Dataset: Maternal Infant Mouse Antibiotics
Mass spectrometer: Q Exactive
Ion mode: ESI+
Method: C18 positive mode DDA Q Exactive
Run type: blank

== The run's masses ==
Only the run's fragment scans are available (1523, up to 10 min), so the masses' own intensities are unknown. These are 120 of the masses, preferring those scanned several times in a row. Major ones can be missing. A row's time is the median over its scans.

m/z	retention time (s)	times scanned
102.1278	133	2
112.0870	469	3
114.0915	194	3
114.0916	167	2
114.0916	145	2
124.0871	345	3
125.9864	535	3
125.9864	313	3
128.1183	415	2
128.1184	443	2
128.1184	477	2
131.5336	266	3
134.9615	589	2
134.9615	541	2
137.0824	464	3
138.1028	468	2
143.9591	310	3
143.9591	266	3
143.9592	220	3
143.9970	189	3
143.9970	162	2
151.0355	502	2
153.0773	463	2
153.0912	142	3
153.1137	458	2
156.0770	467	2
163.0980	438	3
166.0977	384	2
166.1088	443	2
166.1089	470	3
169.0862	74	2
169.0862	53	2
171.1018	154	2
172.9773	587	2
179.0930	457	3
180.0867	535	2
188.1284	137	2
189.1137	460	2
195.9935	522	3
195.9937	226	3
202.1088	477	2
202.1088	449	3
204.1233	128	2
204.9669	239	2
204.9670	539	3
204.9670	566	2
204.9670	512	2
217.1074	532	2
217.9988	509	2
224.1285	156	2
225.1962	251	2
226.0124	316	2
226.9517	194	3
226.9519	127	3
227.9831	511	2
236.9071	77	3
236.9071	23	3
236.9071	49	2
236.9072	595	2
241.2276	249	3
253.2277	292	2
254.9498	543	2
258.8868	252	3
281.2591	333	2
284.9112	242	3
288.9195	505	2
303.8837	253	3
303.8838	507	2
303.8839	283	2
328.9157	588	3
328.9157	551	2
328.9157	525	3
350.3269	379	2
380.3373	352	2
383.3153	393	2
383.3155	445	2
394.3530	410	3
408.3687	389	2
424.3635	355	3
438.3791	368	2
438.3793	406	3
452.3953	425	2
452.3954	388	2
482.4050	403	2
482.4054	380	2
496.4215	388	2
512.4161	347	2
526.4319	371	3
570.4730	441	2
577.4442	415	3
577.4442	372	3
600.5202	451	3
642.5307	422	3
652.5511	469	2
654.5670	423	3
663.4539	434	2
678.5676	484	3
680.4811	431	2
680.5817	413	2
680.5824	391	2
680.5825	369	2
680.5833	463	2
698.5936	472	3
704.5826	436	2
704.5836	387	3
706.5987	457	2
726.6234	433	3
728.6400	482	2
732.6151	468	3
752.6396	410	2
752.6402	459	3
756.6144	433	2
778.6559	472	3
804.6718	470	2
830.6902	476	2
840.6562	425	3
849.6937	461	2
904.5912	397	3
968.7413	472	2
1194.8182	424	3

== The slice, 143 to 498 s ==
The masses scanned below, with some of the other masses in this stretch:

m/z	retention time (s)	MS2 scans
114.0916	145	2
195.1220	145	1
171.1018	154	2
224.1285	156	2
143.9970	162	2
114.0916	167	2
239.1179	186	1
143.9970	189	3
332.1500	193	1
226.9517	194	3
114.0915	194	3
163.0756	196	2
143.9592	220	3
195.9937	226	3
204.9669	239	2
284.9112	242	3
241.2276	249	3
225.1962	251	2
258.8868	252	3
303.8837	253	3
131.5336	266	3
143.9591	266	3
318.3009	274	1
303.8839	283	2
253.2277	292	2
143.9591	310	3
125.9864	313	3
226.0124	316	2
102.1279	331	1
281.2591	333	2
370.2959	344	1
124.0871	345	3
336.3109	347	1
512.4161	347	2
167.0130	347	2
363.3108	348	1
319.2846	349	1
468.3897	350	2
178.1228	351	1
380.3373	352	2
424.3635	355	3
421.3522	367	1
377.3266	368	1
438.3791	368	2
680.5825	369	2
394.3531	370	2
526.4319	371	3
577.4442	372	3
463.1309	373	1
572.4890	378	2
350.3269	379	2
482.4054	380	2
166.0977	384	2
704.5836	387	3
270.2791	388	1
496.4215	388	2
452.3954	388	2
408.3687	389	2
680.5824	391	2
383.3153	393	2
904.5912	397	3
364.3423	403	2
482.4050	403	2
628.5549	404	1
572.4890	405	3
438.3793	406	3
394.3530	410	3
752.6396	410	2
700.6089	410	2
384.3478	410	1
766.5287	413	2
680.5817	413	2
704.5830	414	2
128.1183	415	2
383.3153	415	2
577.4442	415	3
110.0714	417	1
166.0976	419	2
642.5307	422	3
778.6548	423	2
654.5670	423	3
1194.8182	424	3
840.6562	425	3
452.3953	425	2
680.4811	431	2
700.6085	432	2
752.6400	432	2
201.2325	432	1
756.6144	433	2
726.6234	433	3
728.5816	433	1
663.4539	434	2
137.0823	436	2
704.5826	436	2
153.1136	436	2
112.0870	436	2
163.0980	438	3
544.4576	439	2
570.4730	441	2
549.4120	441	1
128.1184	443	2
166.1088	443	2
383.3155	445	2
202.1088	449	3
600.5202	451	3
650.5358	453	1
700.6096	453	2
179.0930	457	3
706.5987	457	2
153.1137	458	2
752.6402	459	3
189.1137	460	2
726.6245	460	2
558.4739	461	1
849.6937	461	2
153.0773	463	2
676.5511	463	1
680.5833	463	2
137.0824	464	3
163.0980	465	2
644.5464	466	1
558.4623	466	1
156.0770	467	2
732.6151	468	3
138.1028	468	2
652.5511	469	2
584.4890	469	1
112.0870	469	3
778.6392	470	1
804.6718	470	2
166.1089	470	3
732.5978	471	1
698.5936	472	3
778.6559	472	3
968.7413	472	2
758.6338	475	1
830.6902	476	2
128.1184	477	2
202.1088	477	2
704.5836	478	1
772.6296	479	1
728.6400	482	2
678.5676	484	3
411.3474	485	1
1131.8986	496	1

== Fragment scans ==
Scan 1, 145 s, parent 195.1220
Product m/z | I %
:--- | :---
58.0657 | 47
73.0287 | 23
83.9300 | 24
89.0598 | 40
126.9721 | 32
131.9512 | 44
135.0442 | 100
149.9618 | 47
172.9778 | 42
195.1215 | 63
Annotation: Fragments with one fitting formula: 89.0598 C4H9O2+, 58.0657 C3H8N+. Often a marker: 89.0598 (polyethylene glycol unit); isomers are possible.

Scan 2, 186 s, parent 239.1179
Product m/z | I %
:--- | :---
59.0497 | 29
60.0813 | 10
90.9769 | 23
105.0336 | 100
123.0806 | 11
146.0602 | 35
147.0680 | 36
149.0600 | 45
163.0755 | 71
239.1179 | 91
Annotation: Ion formula probably C15H15N2O+. The call may need more than this one scan.
Peak formulas, by exact mass:
  239.1179: precursor
  147.0680: C9H9NO+•
  146.0602: C9H8NO+ (loss of C6H7N)
  123.0806: C8H11O+
  105.0336: C7H5O+
  59.0497: C3H7O+

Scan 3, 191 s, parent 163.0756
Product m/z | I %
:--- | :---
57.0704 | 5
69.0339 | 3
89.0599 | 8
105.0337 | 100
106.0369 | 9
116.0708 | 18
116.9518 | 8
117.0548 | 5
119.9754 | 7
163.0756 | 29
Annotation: Ion formula C10H11O2+; adduct and structure open. A better scan would help confirm this.
Peak formulas, by exact mass:
  163.0756: precursor
  105.0337: C7H5O+ (loss of C3H6O)
Structure candidates for C10H10O2 [M+H]+, most likely first:
  Benzoylacetone, CC(=O)CC(=O)c1ccccc1, p=35%
  Allyl benzoate, C=CCOC(=O)c1ccccc1, p=16%
  not listed, p=49%

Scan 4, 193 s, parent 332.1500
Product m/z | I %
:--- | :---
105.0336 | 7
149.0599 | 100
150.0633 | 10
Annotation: [M+NH4]+ of C18H18O5; probably Diethylene glycol dibenzoate, O=C(OCCOCCOC(=O)c1ccccc1)c1ccccc1 or a near isomer.
Peak formulas, by exact mass:
  149.0599: C9H9O2+
  105.0336: C7H5O+
Structure candidates for C18H18O5 [M+NH4]+, most likely first:
  Diethylene glycol dibenzoate, O=C(OCCOCCOC(=O)c1ccccc1)c1ccccc1, p=49%
  not listed, p=51%

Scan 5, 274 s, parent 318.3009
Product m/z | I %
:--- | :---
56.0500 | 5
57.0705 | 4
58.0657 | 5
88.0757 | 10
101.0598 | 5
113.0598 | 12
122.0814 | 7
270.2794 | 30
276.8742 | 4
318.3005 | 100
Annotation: Ion formula C18H40NO3+; adduct and structure open. Class: Organonitrogen compounds.
Peak formulas, by exact mass:
  318.3005: precursor
  270.2794: C17H36NO+ (loss of CH4O2)
  122.0814: C4H12NO3+
  113.0598: C6H9O2+
  101.0598: C5H9O2+
  88.0757: C4H10NO+
  58.0657: C3H8N+
  57.0705: C4H9+
  56.0500: C3H6N+
Structure candidates for C18H40NO3 [M]+, most likely first:
  CCCCCCCCCCCCCC[N+](O)(CCO)CCO (in silico), p=15%
  CCCCCCCCCCCCCC[N+](CO)(CO)CCO (in silico), p=5%
  not listed, p=80%

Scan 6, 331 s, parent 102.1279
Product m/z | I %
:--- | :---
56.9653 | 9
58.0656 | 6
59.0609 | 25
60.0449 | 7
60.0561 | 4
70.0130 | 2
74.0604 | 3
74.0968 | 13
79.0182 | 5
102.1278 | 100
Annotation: C6H16N+; most likely C6H15N as [M+H]+. No structure assigned.

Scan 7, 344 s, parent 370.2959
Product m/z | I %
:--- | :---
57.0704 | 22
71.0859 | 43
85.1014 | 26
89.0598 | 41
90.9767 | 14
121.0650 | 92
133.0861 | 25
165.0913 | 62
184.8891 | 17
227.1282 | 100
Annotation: Ion formula C21H40NO4+; adduct and structure open. Class: Phenol ethers.
Peak formulas, by exact mass:
  227.1282: C12H19O4+
  165.0913: C10H13O2+
  121.0650: C8H9O+
  85.1014: C6H13+
  71.0859: C5H11+
  57.0704: C4H9+

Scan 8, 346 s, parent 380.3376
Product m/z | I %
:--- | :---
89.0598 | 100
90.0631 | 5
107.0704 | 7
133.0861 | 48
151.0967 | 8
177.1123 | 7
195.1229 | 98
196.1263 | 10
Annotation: Tentatively 3,6,9,12-Tetraoxatetracosan-1-ol, CCCCCCCCCCCCOCCOCCOCCOCCO or a related isomer (C20H42O5, [M+NH4]+). Class: Organooxygen compounds.
Peak formulas, by exact mass:
  195.1229: C8H19O5+
  151.0967: C6H15O4+
  107.0704: C4H11O3+

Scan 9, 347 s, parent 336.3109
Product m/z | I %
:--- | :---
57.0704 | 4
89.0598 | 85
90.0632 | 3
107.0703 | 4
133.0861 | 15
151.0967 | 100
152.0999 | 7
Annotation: [M+NH4]+ of C18H38O4; probably Triethylene Glycol Monododecyl Ether, CCCCCCCCCCCCOCCOCCOCCO or a near isomer. Class: Organooxygen compounds.
Peak formulas, by exact mass:
  151.0967: C6H15O4+
  107.0703: C4H11O3+

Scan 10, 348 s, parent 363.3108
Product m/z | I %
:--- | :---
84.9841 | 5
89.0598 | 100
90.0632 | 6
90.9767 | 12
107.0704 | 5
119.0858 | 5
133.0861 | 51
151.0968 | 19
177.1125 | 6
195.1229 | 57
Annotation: Comes out with scan 8, and the two masses fit one molecule, C20H42O5, as [M+NH4]+ there and [M+H]+ here. So this ion is probably C20H43O5+.
Peak formulas, by exact mass:
  195.1229: C8H19O5+
  151.0968: C6H15O4+
  119.0858: C9H11+
  107.0704: C4H11O3+

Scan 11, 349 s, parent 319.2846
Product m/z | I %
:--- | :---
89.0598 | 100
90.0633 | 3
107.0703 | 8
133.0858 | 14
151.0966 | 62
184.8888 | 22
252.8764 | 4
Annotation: Comes out with scan 9, and together they fit one molecule, C18H38O4, as [M+NH4]+ there and [M+H]+ here. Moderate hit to Triethylene Glycol Monododecyl Ether, CCCCCCCCCCCCOCCOCCOCCO; C18H38O4 as [M+H]+. The formula is firmer than the structure. Chain isomers are possible.
Peak formulas, by exact mass:
  151.0966: C6H15O4+
  107.0703: C4H11O3+

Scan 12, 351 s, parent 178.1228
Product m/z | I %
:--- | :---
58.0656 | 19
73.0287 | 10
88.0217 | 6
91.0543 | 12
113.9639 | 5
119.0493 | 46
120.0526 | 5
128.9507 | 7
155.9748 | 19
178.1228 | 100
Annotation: Ion formula C11H16NO+; adduct and structure open.
Peak formulas, by exact mass:
  178.1228: precursor
  119.0493: C8H7O+ (loss of C3H9N)
  91.0543: C7H7+ (loss of C4H9NO)
  58.0656: C3H8N+
Structure candidates for C11H16NO [M]+, most likely first:
  trimethyl(phenacyl)azanium, C[N+](C)(C)CC(=O)c1ccccc1, p=40%
  (2-formylphenyl)methyl-trimethylazanium, C[N+](C)(C)Cc1ccccc1C=O, p=14%
  (3-formylphenyl)methyl-trimethylazanium, C[N+](C)(C)Cc1cccc(C=O)c1, p=10%
  (4-formylphenyl)methyl-trimethylazanium, C[N+](C)(C)Cc1ccc(C=O)cc1, p=3%
  not listed, p=33%

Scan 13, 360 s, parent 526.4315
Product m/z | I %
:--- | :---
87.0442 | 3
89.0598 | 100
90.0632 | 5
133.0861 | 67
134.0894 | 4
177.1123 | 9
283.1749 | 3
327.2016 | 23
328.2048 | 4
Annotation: C27H60NO8+; most likely C27H56O8 as [M+NH4]+. No structure assigned.
Peak formulas, by exact mass:
  327.2016: C14H31O8+
Structure candidates for C27H56O8 [M+NH4]+, most likely first:
  CCCCCCCCCCCCCOCCOCCOCCOCCOCCOCCOCCO, p=19%
  CCCCCCCCCCCC(C)OCCOCCOCCOCCOCCOCCOCCO (in silico), p=10%
  not listed, p=71%

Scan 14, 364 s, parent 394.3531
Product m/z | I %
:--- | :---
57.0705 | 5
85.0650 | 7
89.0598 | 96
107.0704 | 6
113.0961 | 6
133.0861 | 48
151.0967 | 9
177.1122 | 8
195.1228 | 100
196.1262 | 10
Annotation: C21H48NO5+; most likely C21H44O5 as [M+NH4]+. No structure assigned. Class: Organooxygen compounds.
Peak formulas, by exact mass:
  195.1228: C8H19O5+
  151.0967: C6H15O4+
  113.0961: C7H13O+
  107.0704: C4H11O3+
  85.0650: C5H9O+
  57.0705: C4H9+
Structure candidates for C21H44O5 [M+NH4]+, most likely first:
  2-[2-[2-(2-tridecoxyethoxy)ethoxy]ethoxy]ethanol, CCCCCCCCCCCCCOCCOCCOCCOCCO, p=13%
  2-[2-[2-(2-tridecan-7-yloxyethoxy)ethoxy]ethoxy]ethanol, CCCCCCC(CCCCCC)OCCOCCOCCOCCO, p=6%
  CCCCCCCCCCCC(C)OCCOCCOCCOCCO (in silico), p=4%
  not listed, p=77%

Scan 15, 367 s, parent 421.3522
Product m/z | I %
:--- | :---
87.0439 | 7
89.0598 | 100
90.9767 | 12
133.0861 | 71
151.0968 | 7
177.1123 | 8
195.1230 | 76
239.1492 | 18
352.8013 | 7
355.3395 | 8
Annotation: C23H49O6+; most likely C23H48O6 as [M+H]+. No structure assigned. Class: Organooxygen compounds.
Peak formulas, by exact mass:
  239.1492: C10H23O6+
  195.1230: C8H19O5+
  151.0968: C6H15O4+
  87.0439: C4H7O2+
Structure candidates for C23H48O6 [M+H]+, most likely first:
  2-[2-[2-[2-(2-tridecoxyethoxy)ethoxy]ethoxy]ethoxy]ethanol, CCCCCCCCCCCCCOCCOCCOCCOCCOCCO, p=16%
  CCCCCCCCCCCC(C)OCCOCCOCCOCCOCCO (in silico), p=8%
  not listed, p=76%

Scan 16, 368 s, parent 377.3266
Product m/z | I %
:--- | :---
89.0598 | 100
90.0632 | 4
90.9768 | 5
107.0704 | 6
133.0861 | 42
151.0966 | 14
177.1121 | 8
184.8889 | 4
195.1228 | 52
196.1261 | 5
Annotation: Comes out with scan 14, and together they fit one molecule, C21H44O5, as [M+NH4]+ there and [M+H]+ here. The ion is then C21H45O5+.
Peak formulas, by exact mass:
  195.1228: C8H19O5+
  151.0966: C6H15O4+
  107.0704: C4H11O3+
Structure candidates for C21H44O5 [M+H]+, most likely first:
  2-[2-[2-(2-tridecoxyethoxy)ethoxy]ethoxy]ethanol, CCCCCCCCCCCCCOCCOCCOCCOCCO, p=46%
  2-[2-[2-[2-(11-methyldodecoxy)ethoxy]ethoxy]ethoxy]ethanol, CC(C)CCCCCCCCCCOCCOCCOCCOCCO, p=3%
  not listed, p=51%

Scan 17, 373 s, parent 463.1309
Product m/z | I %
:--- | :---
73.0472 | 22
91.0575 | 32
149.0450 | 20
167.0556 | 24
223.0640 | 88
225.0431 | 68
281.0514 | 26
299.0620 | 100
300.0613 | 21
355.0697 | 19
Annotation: [M+H-2H2O]+ of C23H25F3N2O5S; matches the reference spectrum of CC1CN(c2ccc(OC(F)(F)F)cc2)CC(C)N1S(=O)(=O)c1cccc2c1CC(C(=O)O)C2.
Peak formulas, by exact mass:
  355.0697: C19H10F3N2O2+
  299.0620: C16H9F2N2O2+
  91.0575: C4H11S+

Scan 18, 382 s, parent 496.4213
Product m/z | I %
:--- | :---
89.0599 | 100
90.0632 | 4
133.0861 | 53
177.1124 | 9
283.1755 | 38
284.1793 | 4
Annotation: C26H58NO7+; most likely C26H54O7 as [M+NH4]+. No structure assigned. Class: Organooxygen compounds.
Peak formulas, by exact mass:
  283.1755: C12H27O7+

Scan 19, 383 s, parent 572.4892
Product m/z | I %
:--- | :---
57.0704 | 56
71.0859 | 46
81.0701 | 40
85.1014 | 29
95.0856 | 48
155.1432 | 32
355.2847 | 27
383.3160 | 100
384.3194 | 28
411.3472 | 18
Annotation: Lipid: TG 30:0 (C33H62O6, [M+NH4]+). Sum composition; the individual chains are not resolved.
Peak formulas, by exact mass:
  411.3472: C25H47O4+
  383.3160: C23H43O4+
  355.2847: C21H39O4+
  155.1432: C10H19O+
  95.0856: C7H11+
  85.1014: C6H13+
  81.0701: C6H9+
  71.0859: C5H11+
  57.0704: C4H9+

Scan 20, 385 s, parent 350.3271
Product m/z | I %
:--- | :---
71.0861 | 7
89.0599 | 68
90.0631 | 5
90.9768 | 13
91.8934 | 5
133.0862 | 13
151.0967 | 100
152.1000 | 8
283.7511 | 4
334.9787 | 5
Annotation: C19H44NO4+; most likely C19H40O4 as [M+NH4]+. No structure assigned. Class: Organooxygen compounds.
Peak formulas, by exact mass:
  151.0967: C6H15O4+
  71.0861: C5H11+
Structure candidates for C19H40O4 [M+NH4]+, most likely first:
  2-[2-(2-tridecoxyethoxy)ethoxy]ethanol, CCCCCCCCCCCCCOCCOCCOCCO, p=50%
  2-[2-(2-tridecan-2-yloxyethoxy)ethoxy]ethanol, CCCCCCCCCCCC(C)OCCOCCOCCO, p=9%
  not listed, p=41%

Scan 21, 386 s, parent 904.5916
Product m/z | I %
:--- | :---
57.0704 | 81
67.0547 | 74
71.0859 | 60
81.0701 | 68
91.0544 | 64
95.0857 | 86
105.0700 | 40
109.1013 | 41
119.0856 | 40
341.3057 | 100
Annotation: [M+NH4]+ of PI 38:4, C47H83O13P.
Peak formulas, by exact mass:
  341.3057: C21H41O3+
  119.0856: C9H11+
  109.1013: C8H13+
  105.0700: C8H9+
  95.0857: C7H11+
  91.0544: C7H7+
  81.0701: C6H9+
  71.0859: C5H11+
  67.0547: C5H7+
  57.0704: C4H9+

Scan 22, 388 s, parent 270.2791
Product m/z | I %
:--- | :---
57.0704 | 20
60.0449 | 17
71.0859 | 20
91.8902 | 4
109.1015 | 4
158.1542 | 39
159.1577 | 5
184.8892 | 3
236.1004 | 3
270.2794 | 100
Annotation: C17H36NO+; most likely C17H35NO as [M+H]+. No structure assigned.
Peak formulas, by exact mass:
  270.2794: precursor
  158.1542: C9H20NO+
  109.1015: C8H13+
  71.0859: C5H11+
  60.0449: C2H6NO+
  57.0704: C4H9+
Structure candidates for C17H35NO [M+H]+, most likely first:
  N,N-bis(2-ethylhexyl)formamide, CCCCC(CC)CN(C=O)CC(CC)CCCC, p=28%
  N,N-dioctylformamide, CCCCCCCCN(C=O)CCCCCCCC, p=6%
  N-octylnonanamide, CCCCCCCCNC(=O)CCCCCCCC, p=4%
  not listed, p=62%

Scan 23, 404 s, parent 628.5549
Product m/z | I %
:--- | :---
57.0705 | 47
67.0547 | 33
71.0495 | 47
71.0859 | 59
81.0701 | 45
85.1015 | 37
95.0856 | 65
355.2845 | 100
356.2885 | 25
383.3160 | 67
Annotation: C37H74NO6+; most likely C37H70O6 as [M+NH4]+. No structure assigned. Class: Glycerolipids.
Peak formulas, by exact mass:
  383.3160: C23H43O4+
  355.2845: C21H39O4+
  95.0856: C7H11+
  85.1015: C6H13+
  81.0701: C6H9+
  71.0859: C5H11+
  71.0495: C4H7O+
  67.0547: C5H7+
  57.0705: C4H9+

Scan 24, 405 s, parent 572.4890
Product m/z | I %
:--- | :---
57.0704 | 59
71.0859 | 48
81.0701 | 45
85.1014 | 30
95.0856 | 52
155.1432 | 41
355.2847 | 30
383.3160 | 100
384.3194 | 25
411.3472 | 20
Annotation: Lipid: TG 30:0 (C33H62O6, [M+NH4]+). Sum composition; the individual chains are not resolved.
Peak formulas, by exact mass:
  411.3472: C25H47O4+
  383.3160: C23H43O4+
  355.2847: C21H39O4+
  155.1432: C10H19O+
  95.0856: C7H11+
  85.1014: C6H13+
  81.0701: C6H9+
  71.0859: C5H11+
  57.0704: C4H9+

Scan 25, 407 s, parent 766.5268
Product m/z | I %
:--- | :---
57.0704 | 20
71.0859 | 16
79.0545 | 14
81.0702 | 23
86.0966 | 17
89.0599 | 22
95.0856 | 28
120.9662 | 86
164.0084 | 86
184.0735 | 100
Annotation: Fragments with one fitting formula: 95.0856 C7H11+, 89.0599 C4H9O2+, 86.0966 C5H12N+, 81.0702 C6H9+, 79.0545 C6H7+, 71.0859 C5H11+, 57.0704 C4H9+. Often a marker: 89.0599 (polyethylene glycol unit); isomers are possible.

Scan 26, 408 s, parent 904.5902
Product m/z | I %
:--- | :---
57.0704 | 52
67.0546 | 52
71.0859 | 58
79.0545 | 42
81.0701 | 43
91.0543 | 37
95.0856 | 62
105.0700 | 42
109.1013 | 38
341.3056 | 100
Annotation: [M+NH4]+ of PI 38:4, C47H83O13P.
Peak formulas, by exact mass:
  341.3056: C21H41O3+
  109.1013: C8H13+
  105.0700: C8H9+
  95.0856: C7H11+
  91.0543: C7H7+
  81.0701: C6H9+
  79.0545: C6H7+
  71.0859: C5H11+
  67.0546: C5H7+
  57.0704: C4H9+

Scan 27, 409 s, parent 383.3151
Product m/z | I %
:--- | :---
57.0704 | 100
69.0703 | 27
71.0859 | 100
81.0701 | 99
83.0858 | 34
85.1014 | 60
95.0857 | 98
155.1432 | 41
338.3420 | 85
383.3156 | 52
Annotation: Ion formula C23H43O4+; adduct and structure open. May be an in-source fragment.
Peak formulas, by exact mass:
  383.3156: precursor
  155.1432: C10H19O+
  95.0857: C7H11+
  85.1014: C6H13+
  83.0858: C6H11+
  81.0701: C6H9+
  71.0859: C5H11+
  69.0703: C5H9+
  57.0704: C4H9+

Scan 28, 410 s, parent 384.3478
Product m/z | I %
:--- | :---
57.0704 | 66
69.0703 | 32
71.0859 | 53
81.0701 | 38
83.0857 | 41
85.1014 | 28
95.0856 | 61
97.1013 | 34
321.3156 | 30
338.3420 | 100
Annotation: C23H46NO3+; most likely C23H45NO3 as [M+H]+. No structure assigned.
Peak formulas, by exact mass:
  338.3420: C22H44NO+ (loss of CH2O2)
  321.3156: C22H41O+ (loss of CH5NO2)
  97.1013: C7H13+
  95.0856: C7H11+
  85.1014: C6H13+
  83.0857: C6H11+
  81.0701: C6H9+
  71.0859: C5H11+
  69.0703: C5H9+
  57.0704: C4H9+

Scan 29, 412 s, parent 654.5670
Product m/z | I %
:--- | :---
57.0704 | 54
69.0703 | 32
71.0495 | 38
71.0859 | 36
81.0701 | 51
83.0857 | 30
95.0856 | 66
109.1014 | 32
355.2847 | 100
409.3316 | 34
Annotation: [M+NH4]+ of TG 36:1, C39H72O6 (rule-based lipid annotation). Sum composition; the individual chains are not resolved.
Peak formulas, by exact mass:
  409.3316: C25H45O4+
  355.2847: C21H39O4+
  109.1014: C8H13+
  95.0856: C7H11+
  83.0857: C6H11+
  81.0701: C6H9+
  71.0859: C5H11+
  71.0495: C4H7O+
  69.0703: C5H9+
  57.0704: C4H9+

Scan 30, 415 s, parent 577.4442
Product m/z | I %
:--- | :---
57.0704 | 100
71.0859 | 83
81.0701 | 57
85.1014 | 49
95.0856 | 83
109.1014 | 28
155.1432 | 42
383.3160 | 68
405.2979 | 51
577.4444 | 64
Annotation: Ion formula probably C33H62NaO6+.
Peak formulas, by exact mass:
  577.4444: precursor
  405.2979: C23H42NaO4+
  383.3160: C23H43O4+
  155.1432: C10H19O+
  109.1014: C8H13+
  95.0856: C7H11+
  85.1014: C6H13+
  81.0701: C6H9+
  71.0859: C5H11+
  57.0704: C4H9+

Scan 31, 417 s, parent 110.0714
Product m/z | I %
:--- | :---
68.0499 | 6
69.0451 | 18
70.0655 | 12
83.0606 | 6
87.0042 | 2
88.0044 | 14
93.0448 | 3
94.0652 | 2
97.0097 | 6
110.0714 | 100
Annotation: Ion formula C5H8N3+; adduct and structure open.
Peak formulas, by exact mass:
  110.0714: precursor
  93.0448: C5H5N2+ (loss of NH3)
  83.0606: C4H7N2+ (loss of HCN)
  70.0655: C4H8N+ (loss of CN2)
  69.0451: C3H5N2+ (loss of C2H3N)
  68.0499: C4H6N+ (loss of CH2N2)

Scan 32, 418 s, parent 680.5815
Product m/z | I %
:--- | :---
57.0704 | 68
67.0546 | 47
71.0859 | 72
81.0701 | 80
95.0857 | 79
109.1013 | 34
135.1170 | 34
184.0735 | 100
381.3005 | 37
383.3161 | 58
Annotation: Formula only (level 4): ion C41H78NO6+; adduct uncertain.
Peak formulas, by exact mass:
  383.3161: C23H43O4+
  381.3005: C23H41O4+
  135.1170: C10H15+
  109.1013: C8H13+
  95.0857: C7H11+
  81.0701: C6H9+
  71.0859: C5H11+
  67.0546: C5H7+
  57.0704: C4H9+

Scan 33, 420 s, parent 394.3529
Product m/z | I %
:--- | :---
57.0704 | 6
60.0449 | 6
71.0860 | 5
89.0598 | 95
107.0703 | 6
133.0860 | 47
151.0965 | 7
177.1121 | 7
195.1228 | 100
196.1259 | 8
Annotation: C21H48NO5+; most likely C21H44O5 as [M+NH4]+. No structure assigned. Class: Organooxygen compounds.
Peak formulas, by exact mass:
  195.1228: C8H19O5+
  151.0965: C6H15O4+
  107.0703: C4H11O3+
  71.0860: C5H11+
  57.0704: C4H9+
Structure candidates for C21H44O5 [M+NH4]+, most likely first:
  2-[2-[2-(2-tridecoxyethoxy)ethoxy]ethoxy]ethanol, CCCCCCCCCCCCCOCCOCCOCCOCCO, p=13%
  2-[2-[2-(2-tridecan-7-yloxyethoxy)ethoxy]ethoxy]ethanol, CCCCCCC(CCCCCC)OCCOCCOCCOCCO, p=6%
  CCCCCCCCCCCC(C)OCCOCCOCCOCCO (in silico), p=4%
  not listed, p=77%

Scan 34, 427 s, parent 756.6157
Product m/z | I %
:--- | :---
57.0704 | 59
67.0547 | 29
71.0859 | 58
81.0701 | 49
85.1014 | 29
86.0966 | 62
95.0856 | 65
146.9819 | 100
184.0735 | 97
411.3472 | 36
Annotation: Fragments with one fitting formula: 95.0856 C7H11+, 86.0966 C5H12N+, 85.1014 C6H13+, 81.0701 C6H9+, 71.0859 C5H11+, 67.0547 C5H7+, 57.0704 C4H9+.

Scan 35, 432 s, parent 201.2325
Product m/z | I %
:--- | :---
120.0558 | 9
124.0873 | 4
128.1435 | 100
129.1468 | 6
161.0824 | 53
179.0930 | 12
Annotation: C12H29N2+; most likely C12H28N2 as [M+H]+. No structure assigned. Class: Organonitrogen compounds.
Peak formulas, by exact mass:
  128.1435: C8H18N+ (loss of C4H11N)
Structure candidates for C12H28N2 [M+H]+, most likely first:
  N,N,N',N'-tetraethylbutane-1,4-diamine, CCN(CC)CCCCN(CC)CC, p=28%
  not listed, p=72%

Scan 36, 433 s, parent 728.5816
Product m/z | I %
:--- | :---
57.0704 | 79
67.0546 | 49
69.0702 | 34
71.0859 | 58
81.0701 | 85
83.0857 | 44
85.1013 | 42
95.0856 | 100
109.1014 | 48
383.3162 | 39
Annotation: Ion formula C43H79NNaO6+; adduct and structure open. Another ion of the same compound would help confirm this.
Peak formulas, by exact mass:
  383.3162: C23H43O4+
  109.1014: C8H13+
  95.0856: C7H11+
  85.1013: C6H13+
  83.0857: C6H11+
  81.0701: C6H9+
  71.0859: C5H11+
  69.0702: C5H9+
  67.0546: C5H7+
  57.0704: C4H9+

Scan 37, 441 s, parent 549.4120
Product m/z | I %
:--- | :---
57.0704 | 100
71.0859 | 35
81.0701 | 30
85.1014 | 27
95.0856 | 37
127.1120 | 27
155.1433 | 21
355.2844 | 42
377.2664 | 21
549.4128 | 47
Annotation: C31H58NaO6+; most likely C31H58O6 as [M+Na]+. No structure assigned. Class: Glycerolipids.
Peak formulas, by exact mass:
  549.4128: precursor
  377.2664: C21H38NaO4+
  355.2844: C21H39O4+
  155.1433: C10H19O+
  127.1120: C8H15O+
  95.0856: C7H11+
  85.1014: C6H13+
  81.0701: C6H9+
  71.0859: C5H11+
  57.0704: C4H9+

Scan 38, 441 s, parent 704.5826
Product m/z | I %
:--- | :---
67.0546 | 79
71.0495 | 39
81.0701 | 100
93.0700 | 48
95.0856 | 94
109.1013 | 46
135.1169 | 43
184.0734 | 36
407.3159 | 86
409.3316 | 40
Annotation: Level 3: TG 40:4 | C43H74O6 | [M+NH4]+. Only the total of carbons and double bonds is known.
Peak formulas, by exact mass:
  409.3316: C25H45O4+
  407.3159: C25H43O4+
  135.1169: C10H15+
  109.1013: C8H13+
  95.0856: C7H11+
  93.0700: C7H9+
  81.0701: C6H9+
  71.0495: C4H7O+
  67.0546: C5H7+

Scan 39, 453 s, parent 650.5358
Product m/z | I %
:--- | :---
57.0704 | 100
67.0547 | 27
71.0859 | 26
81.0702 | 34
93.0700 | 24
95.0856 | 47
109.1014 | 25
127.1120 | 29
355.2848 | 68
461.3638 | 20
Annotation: [M+NH4]+ of TG 36:3, C39H68O6 (rule-based lipid annotation).
Peak formulas, by exact mass:
  461.3638: C29H49O4+
  355.2848: C21H39O4+
  127.1120: C8H15O+
  109.1014: C8H13+
  95.0856: C7H11+
  93.0700: C7H9+
  81.0702: C6H9+
  71.0859: C5H11+
  67.0547: C5H7+
  57.0704: C4H9+

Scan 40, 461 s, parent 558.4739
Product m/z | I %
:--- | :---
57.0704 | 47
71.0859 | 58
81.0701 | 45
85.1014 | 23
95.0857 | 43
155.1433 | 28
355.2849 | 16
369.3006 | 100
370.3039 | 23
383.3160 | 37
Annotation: C32H64NO6+; most likely C32H60O6 as [M+NH4]+. No structure assigned.
Peak formulas, by exact mass:
  383.3160: C23H43O4+
  369.3006: C22H41O4+
  355.2849: C21H39O4+
  155.1433: C10H19O+
  95.0857: C7H11+
  85.1014: C6H13+
  81.0701: C6H9+
  71.0859: C5H11+
  57.0704: C4H9+

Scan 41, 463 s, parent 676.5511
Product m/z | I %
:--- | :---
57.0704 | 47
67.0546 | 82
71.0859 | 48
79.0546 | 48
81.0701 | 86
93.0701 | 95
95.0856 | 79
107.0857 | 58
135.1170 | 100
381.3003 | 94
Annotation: triacylglycerol; TG 38:4; C41H70O6; [M+NH4]+.
Peak formulas, by exact mass:
  381.3003: C23H41O4+
  135.1170: C10H15+
  107.0857: C8H11+
  95.0856: C7H11+
  93.0701: C7H9+
  81.0701: C6H9+
  79.0546: C6H7+
  71.0859: C5H11+
  67.0546: C5H7+
  57.0704: C4H9+

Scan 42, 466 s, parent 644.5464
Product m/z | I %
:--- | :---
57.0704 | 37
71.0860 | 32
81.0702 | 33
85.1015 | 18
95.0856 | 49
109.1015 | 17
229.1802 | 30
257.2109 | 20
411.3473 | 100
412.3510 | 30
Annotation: Ion formula C37H74NO7+; adduct and structure open. Class: Glycerolipids.
Peak formulas, by exact mass:
  411.3473: C25H47O4+
  257.2109: C15H29O3+
  229.1802: C13H25O3+
  109.1015: C8H13+
  95.0856: C7H11+
  85.1015: C6H13+
  81.0702: C6H9+
  71.0860: C5H11+
  57.0704: C4H9+

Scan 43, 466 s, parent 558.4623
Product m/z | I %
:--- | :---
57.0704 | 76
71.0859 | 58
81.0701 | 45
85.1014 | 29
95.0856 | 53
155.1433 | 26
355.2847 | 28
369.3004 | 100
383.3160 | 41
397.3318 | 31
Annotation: Fragments with one fitting formula: 155.1433 C10H19O+, 95.0856 C7H11+, 85.1014 C6H13+, 81.0701 C6H9+, 71.0859 C5H11+, 57.0704 C4H9+.

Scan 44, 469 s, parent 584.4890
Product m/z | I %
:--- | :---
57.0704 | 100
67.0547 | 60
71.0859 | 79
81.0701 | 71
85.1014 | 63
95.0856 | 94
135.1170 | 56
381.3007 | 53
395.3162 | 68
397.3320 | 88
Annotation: [M+NH4]+ of TG 31:1, C34H62O6 (rule-based lipid annotation). Only the total of carbons and double bonds is known.
Peak formulas, by exact mass:
  397.3320: C24H45O4+
  395.3162: C24H43O4+
  381.3007: C23H41O4+
  135.1170: C10H15+
  95.0856: C7H11+
  85.1014: C6H13+
  81.0701: C6H9+
  71.0859: C5H11+
  67.0547: C5H7+
  57.0704: C4H9+

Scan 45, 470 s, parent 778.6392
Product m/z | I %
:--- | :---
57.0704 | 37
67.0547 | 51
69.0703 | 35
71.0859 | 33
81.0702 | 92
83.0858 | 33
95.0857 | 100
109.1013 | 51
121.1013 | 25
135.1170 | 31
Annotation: Fragments with one fitting formula: 135.1170 C10H15+, 121.1013 C9H13+, 109.1013 C8H13+, 95.0857 C7H11+, 83.0858 C6H11+, 81.0702 C6H9+, 71.0859 C5H11+, 69.0703 C5H9+, 67.0547 C5H7+, 57.0704 C4H9+.

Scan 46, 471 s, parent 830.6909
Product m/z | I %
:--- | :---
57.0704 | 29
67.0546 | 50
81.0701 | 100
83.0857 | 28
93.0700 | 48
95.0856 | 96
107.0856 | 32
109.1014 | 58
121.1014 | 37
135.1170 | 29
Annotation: Ion formula probably C51H92NO7+. Another ion of the same compound would help confirm this.
Peak formulas, by exact mass:
  135.1170: C10H15+
  121.1014: C9H13+
  109.1014: C8H13+
  107.0856: C8H11+
  95.0856: C7H11+
  93.0700: C7H9+
  83.0857: C6H11+
  81.0701: C6H9+
  67.0546: C5H7+
  57.0704: C4H9+

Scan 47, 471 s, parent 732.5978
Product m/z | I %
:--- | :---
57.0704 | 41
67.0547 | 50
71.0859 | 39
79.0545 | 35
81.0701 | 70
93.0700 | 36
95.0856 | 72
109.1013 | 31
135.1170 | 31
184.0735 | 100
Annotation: Fragments with one fitting formula: 135.1170 C10H15+, 109.1013 C8H13+, 95.0856 C7H11+, 93.0700 C7H9+, 81.0701 C6H9+, 79.0545 C6H7+, 71.0859 C5H11+, 67.0547 C5H7+, 57.0704 C4H9+.

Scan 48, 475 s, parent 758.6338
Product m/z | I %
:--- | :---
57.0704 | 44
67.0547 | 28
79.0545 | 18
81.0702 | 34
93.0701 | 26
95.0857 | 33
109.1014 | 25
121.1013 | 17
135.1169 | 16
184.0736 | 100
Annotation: Fragments with one fitting formula: 135.1169 C10H15+, 121.1013 C9H13+, 109.1014 C8H13+, 95.0857 C7H11+, 93.0701 C7H9+, 81.0702 C6H9+, 79.0545 C6H7+, 67.0547 C5H7+, 57.0704 C4H9+. Formula candidates: C44H88NO6S+ 0.18.

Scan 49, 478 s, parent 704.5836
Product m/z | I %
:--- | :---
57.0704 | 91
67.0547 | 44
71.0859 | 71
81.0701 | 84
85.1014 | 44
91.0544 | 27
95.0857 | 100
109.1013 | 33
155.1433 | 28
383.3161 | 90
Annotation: C43H78NO6+; most likely C43H74O6 as [M+NH4]+. No structure assigned. Class: Glycerolipids.
Peak formulas, by exact mass:
  383.3161: C23H43O4+
  155.1433: C10H19O+
  109.1013: C8H13+
  95.0857: C7H11+
  91.0544: C7H7+
  85.1014: C6H13+
  81.0701: C6H9+
  71.0859: C5H11+
  67.0547: C5H7+
  57.0704: C4H9+

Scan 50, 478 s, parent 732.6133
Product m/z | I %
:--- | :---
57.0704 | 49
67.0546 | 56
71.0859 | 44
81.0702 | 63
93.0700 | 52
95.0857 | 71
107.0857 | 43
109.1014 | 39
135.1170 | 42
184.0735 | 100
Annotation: [M+NH4]+ of TG 42:4, C45H78O6 (rule-based lipid annotation).
Peak formulas, by exact mass:
  135.1170: C10H15+
  109.1014: C8H13+
  107.0857: C8H11+
  95.0857: C7H11+
  93.0700: C7H9+
  81.0702: C6H9+
  71.0859: C5H11+
  67.0546: C5H7+
  57.0704: C4H9+

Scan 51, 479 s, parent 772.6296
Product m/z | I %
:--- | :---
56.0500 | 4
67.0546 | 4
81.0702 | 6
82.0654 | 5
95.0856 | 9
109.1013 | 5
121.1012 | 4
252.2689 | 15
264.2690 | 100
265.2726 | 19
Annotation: C44H86NO9+; most likely C44H85NO9 as [M+H]+. No structure assigned.
Peak formulas, by exact mass:
  264.2690: C18H34N+
  252.2689: C17H34N+
  121.1012: C9H13+
  109.1013: C8H13+
  95.0856: C7H11+
  82.0654: C5H8N+
  81.0702: C6H9+
  67.0546: C5H7+
  56.0500: C3H6N+

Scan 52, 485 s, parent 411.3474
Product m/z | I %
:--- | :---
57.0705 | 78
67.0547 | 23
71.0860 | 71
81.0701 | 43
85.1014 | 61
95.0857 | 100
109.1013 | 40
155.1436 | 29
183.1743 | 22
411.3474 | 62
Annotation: Ion formula C25H47O4+; adduct and structure open. Class: Glycerolipids.
Peak formulas, by exact mass:
  411.3474: precursor
  183.1743: C12H23O+
  155.1436: C10H19O+
  109.1013: C8H13+
  95.0857: C7H11+
  85.1014: C6H13+
  81.0701: C6H9+
  71.0860: C5H11+
  67.0547: C5H7+
  57.0705: C4H9+

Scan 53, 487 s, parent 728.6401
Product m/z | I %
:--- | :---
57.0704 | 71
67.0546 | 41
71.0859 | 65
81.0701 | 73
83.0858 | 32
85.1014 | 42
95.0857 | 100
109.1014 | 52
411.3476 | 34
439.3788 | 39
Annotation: Ion formula probably C43H86NO7+. Another ion of the same compound would help confirm this.
Peak formulas, by exact mass:
  439.3788: C27H51O4+
  411.3476: C25H47O4+
  109.1014: C8H13+
  95.0857: C7H11+
  85.1014: C6H13+
  83.0858: C6H11+
  81.0701: C6H9+
  71.0859: C5H11+
  67.0546: C5H7+
  57.0704: C4H9+

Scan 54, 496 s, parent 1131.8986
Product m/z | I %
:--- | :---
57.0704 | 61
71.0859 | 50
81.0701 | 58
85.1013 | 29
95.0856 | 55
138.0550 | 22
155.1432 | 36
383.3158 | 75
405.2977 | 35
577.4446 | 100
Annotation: Fragments with one fitting formula: 155.1432 C10H19O+, 138.0550 C7H8NO2+, 95.0856 C7H11+, 85.1013 C6H13+, 81.0701 C6H9+, 71.0859 C5H11+, 57.0704 C4H9+.

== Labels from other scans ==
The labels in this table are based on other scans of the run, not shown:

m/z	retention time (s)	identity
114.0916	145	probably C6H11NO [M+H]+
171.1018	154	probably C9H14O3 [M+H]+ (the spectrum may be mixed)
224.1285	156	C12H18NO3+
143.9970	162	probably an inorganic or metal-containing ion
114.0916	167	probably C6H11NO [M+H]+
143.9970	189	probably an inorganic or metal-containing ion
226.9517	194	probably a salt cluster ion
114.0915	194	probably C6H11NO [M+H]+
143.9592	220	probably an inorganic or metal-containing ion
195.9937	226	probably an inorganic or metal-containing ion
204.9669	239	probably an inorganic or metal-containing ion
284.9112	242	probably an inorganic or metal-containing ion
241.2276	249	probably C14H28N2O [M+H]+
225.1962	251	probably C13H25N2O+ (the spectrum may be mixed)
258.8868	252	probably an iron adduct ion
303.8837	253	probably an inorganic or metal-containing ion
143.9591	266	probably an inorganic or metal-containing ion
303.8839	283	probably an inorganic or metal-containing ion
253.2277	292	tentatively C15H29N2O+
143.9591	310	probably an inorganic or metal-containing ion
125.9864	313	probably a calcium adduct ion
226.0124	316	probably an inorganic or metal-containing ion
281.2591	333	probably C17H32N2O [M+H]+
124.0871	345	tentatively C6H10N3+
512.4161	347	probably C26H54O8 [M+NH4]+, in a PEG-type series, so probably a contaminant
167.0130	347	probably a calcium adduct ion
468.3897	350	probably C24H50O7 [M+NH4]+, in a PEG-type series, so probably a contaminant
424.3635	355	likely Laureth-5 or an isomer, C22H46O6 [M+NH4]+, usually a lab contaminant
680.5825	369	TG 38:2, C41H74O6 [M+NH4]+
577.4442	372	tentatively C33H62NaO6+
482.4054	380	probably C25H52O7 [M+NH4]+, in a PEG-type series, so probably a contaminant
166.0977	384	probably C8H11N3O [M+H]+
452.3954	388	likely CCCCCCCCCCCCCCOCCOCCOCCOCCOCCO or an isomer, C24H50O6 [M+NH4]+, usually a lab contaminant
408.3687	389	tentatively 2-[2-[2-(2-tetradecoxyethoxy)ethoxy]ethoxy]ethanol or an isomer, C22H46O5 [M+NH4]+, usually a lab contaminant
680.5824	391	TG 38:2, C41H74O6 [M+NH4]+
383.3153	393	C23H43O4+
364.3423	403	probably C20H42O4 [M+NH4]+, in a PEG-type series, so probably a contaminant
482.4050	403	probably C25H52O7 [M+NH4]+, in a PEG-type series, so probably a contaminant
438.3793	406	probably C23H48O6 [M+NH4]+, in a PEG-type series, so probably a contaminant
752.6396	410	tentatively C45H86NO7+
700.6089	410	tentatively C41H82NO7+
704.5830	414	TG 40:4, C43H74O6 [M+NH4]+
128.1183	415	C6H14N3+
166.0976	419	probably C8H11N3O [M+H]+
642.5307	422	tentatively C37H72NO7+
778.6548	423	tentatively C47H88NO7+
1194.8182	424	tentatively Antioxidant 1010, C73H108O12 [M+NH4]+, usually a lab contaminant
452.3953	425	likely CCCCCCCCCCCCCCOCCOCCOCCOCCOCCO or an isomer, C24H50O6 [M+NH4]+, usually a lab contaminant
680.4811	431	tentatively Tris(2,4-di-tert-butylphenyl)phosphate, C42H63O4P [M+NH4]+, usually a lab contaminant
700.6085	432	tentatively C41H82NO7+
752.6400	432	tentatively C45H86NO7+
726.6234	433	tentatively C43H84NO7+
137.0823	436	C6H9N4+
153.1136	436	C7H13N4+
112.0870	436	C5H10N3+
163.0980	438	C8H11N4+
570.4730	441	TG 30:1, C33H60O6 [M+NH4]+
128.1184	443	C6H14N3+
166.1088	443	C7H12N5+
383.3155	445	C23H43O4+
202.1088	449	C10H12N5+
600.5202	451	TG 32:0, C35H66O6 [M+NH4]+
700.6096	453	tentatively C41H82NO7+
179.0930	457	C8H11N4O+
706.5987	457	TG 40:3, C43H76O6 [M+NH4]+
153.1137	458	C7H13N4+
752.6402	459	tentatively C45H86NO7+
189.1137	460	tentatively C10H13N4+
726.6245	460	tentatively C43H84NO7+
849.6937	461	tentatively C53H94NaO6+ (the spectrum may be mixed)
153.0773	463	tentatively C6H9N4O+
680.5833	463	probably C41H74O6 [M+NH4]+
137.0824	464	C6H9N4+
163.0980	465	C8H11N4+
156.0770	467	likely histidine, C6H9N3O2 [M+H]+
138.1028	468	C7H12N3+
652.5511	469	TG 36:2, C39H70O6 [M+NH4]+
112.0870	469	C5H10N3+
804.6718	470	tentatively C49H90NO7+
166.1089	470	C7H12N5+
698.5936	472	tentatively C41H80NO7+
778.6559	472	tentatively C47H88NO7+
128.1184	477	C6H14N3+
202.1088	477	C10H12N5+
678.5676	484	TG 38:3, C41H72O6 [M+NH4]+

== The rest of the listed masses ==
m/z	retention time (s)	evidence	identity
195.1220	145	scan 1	no label
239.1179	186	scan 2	tentatively C15H15N2O+
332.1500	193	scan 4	likely Diethylene glycol dibenzoate or an isomer, C18H18O5 [M+NH4]+, usually a lab contaminant
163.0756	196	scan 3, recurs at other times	probably C10H11O2+ (perhaps background, or a peak's tail)
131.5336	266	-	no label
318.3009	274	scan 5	C18H40NO3+
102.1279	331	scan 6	probably C6H15N [M+H]+
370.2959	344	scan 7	C21H40NO4+
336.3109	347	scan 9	likely Triethylene Glycol Monododecyl Ether or an isomer, C18H38O4 [M+NH4]+, usually a lab contaminant
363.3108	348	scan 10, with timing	probably [M+H]+ of the molecule that gives 380.3373 (tentatively 3,6,9,12-Tetraoxatetracosan-1-ol or an isomer), usually a lab contaminant
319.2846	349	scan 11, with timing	probably [M+H]+ of the molecule that gives 336.3109 (likely Triethylene Glycol Monododecyl Ether or an isomer), usually a lab contaminant
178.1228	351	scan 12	C11H16NO+
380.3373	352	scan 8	tentatively 3,6,9,12-Tetraoxatetracosan-1-ol or an isomer, C20H42O5 [M+NH4]+, usually a lab contaminant
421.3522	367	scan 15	probably C23H48O6 [M+H]+
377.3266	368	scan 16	probably C21H44O5 [M+H]+
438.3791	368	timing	probably [M+NH4]+ of the molecule that gives 421.3522 (C23H48O6)
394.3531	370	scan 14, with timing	probably [M+NH4]+ of the molecule that gives 377.3266 (C21H44O5)
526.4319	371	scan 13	probably C27H56O8 [M+NH4]+, in a PEG-type series, so probably a contaminant
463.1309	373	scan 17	putatively CC1CN(c2ccc(OC(F)(F)F)cc2)CC(C)N1S(=O)(=O)c1cccc2c1CC(C(=O)O)C2, C23H25F3N2O5S [M+H-2H2O]+
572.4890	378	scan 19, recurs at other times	TG 30:0, C33H62O6 [M+NH4]+ (perhaps background, or a peak's tail)
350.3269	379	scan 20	probably C19H40O4 [M+NH4]+, in a PEG-type series, so probably a contaminant
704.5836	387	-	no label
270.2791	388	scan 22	probably C17H35NO [M+H]+
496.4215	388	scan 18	probably C26H54O7 [M+NH4]+, in a PEG-type series, so probably a contaminant
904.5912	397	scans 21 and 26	PI 38:4, C47H83O13P [M+NH4]+
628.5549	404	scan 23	probably C37H70O6 [M+NH4]+
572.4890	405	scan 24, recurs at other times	TG 30:0, C33H62O6 [M+NH4]+ (perhaps background, or a peak's tail)
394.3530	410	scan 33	probably C21H44O5 [M+NH4]+, in a PEG-type series, so probably a contaminant
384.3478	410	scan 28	probably C23H45NO3 [M+H]+
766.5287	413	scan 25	no label
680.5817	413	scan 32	C41H78NO6+
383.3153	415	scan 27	C23H43O4+
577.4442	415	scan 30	tentatively C33H62NaO6+
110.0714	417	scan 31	C5H8N3+
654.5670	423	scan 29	TG 36:1, C39H72O6 [M+NH4]+
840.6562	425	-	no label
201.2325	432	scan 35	probably C12H28N2 [M+H]+
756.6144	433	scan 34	no label
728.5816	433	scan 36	probably C43H79NNaO6+
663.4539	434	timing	probably [M+H]+ of the molecule that gives 680.4811 (tentatively Tris(2,4-di-tert-butylphenyl)phosphate), usually a lab contaminant
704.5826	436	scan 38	TG 40:4, C43H74O6 [M+NH4]+
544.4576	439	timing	probably [M+NH4]+ of the molecule that gives 549.4120 (C31H58O6)
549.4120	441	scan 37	probably C31H58O6 [M+Na]+
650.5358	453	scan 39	TG 36:3, C39H68O6 [M+NH4]+
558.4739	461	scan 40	probably C32H60O6 [M+NH4]+
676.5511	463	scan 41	TG 38:4, C41H70O6 [M+NH4]+
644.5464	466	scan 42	C37H74NO7+
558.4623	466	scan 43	no label
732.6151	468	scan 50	TG 42:4, C45H78O6 [M+NH4]+
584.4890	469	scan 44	TG 31:1, C34H62O6 [M+NH4]+
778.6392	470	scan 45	no label
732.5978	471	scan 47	no label
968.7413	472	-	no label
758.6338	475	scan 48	no label
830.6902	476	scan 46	tentatively C51H92NO7+
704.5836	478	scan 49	probably C43H74O6 [M+NH4]+
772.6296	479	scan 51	probably C44H85NO9 [M+H]+
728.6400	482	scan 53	tentatively C43H86NO7+
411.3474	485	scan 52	C25H47O4+
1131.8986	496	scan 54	no label

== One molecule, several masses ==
- At 347 s, 2 masses probably come from one molecule, likely Triethylene Glycol Monododecyl Ether or an isomer (C18H38O4), usually a lab contaminant: 336.3109 [M+NH4]+ and 319.2846 [M+H]+.
- At 352 s, 2 masses probably come from one molecule, tentatively 3,6,9,12-Tetraoxatetracosan-1-ol or an isomer (C20H42O5), usually a lab contaminant: 380.3373 [M+NH4]+ and 363.3108 [M+H]+.
- At 367 s, 2 masses probably come from one molecule, C23H48O6: 421.3522 [M+H]+ and 438.3791 [M+NH4]+.
- At 368 s, 2 masses probably come from one molecule, C21H44O5: 377.3266 [M+H]+ and 394.3531 [M+NH4]+.
- At 431 s, 2 masses probably come from one molecule, tentatively Tris(2,4-di-tert-butylphenyl)phosphate (C42H63O4P), usually a lab contaminant: 680.4811 [M+NH4]+ and 663.4539 [M+H]+.
- At 441 s, 2 masses probably come from one molecule, C31H58O6: 549.4120 [M+Na]+ and 544.4576 [M+NH4]+.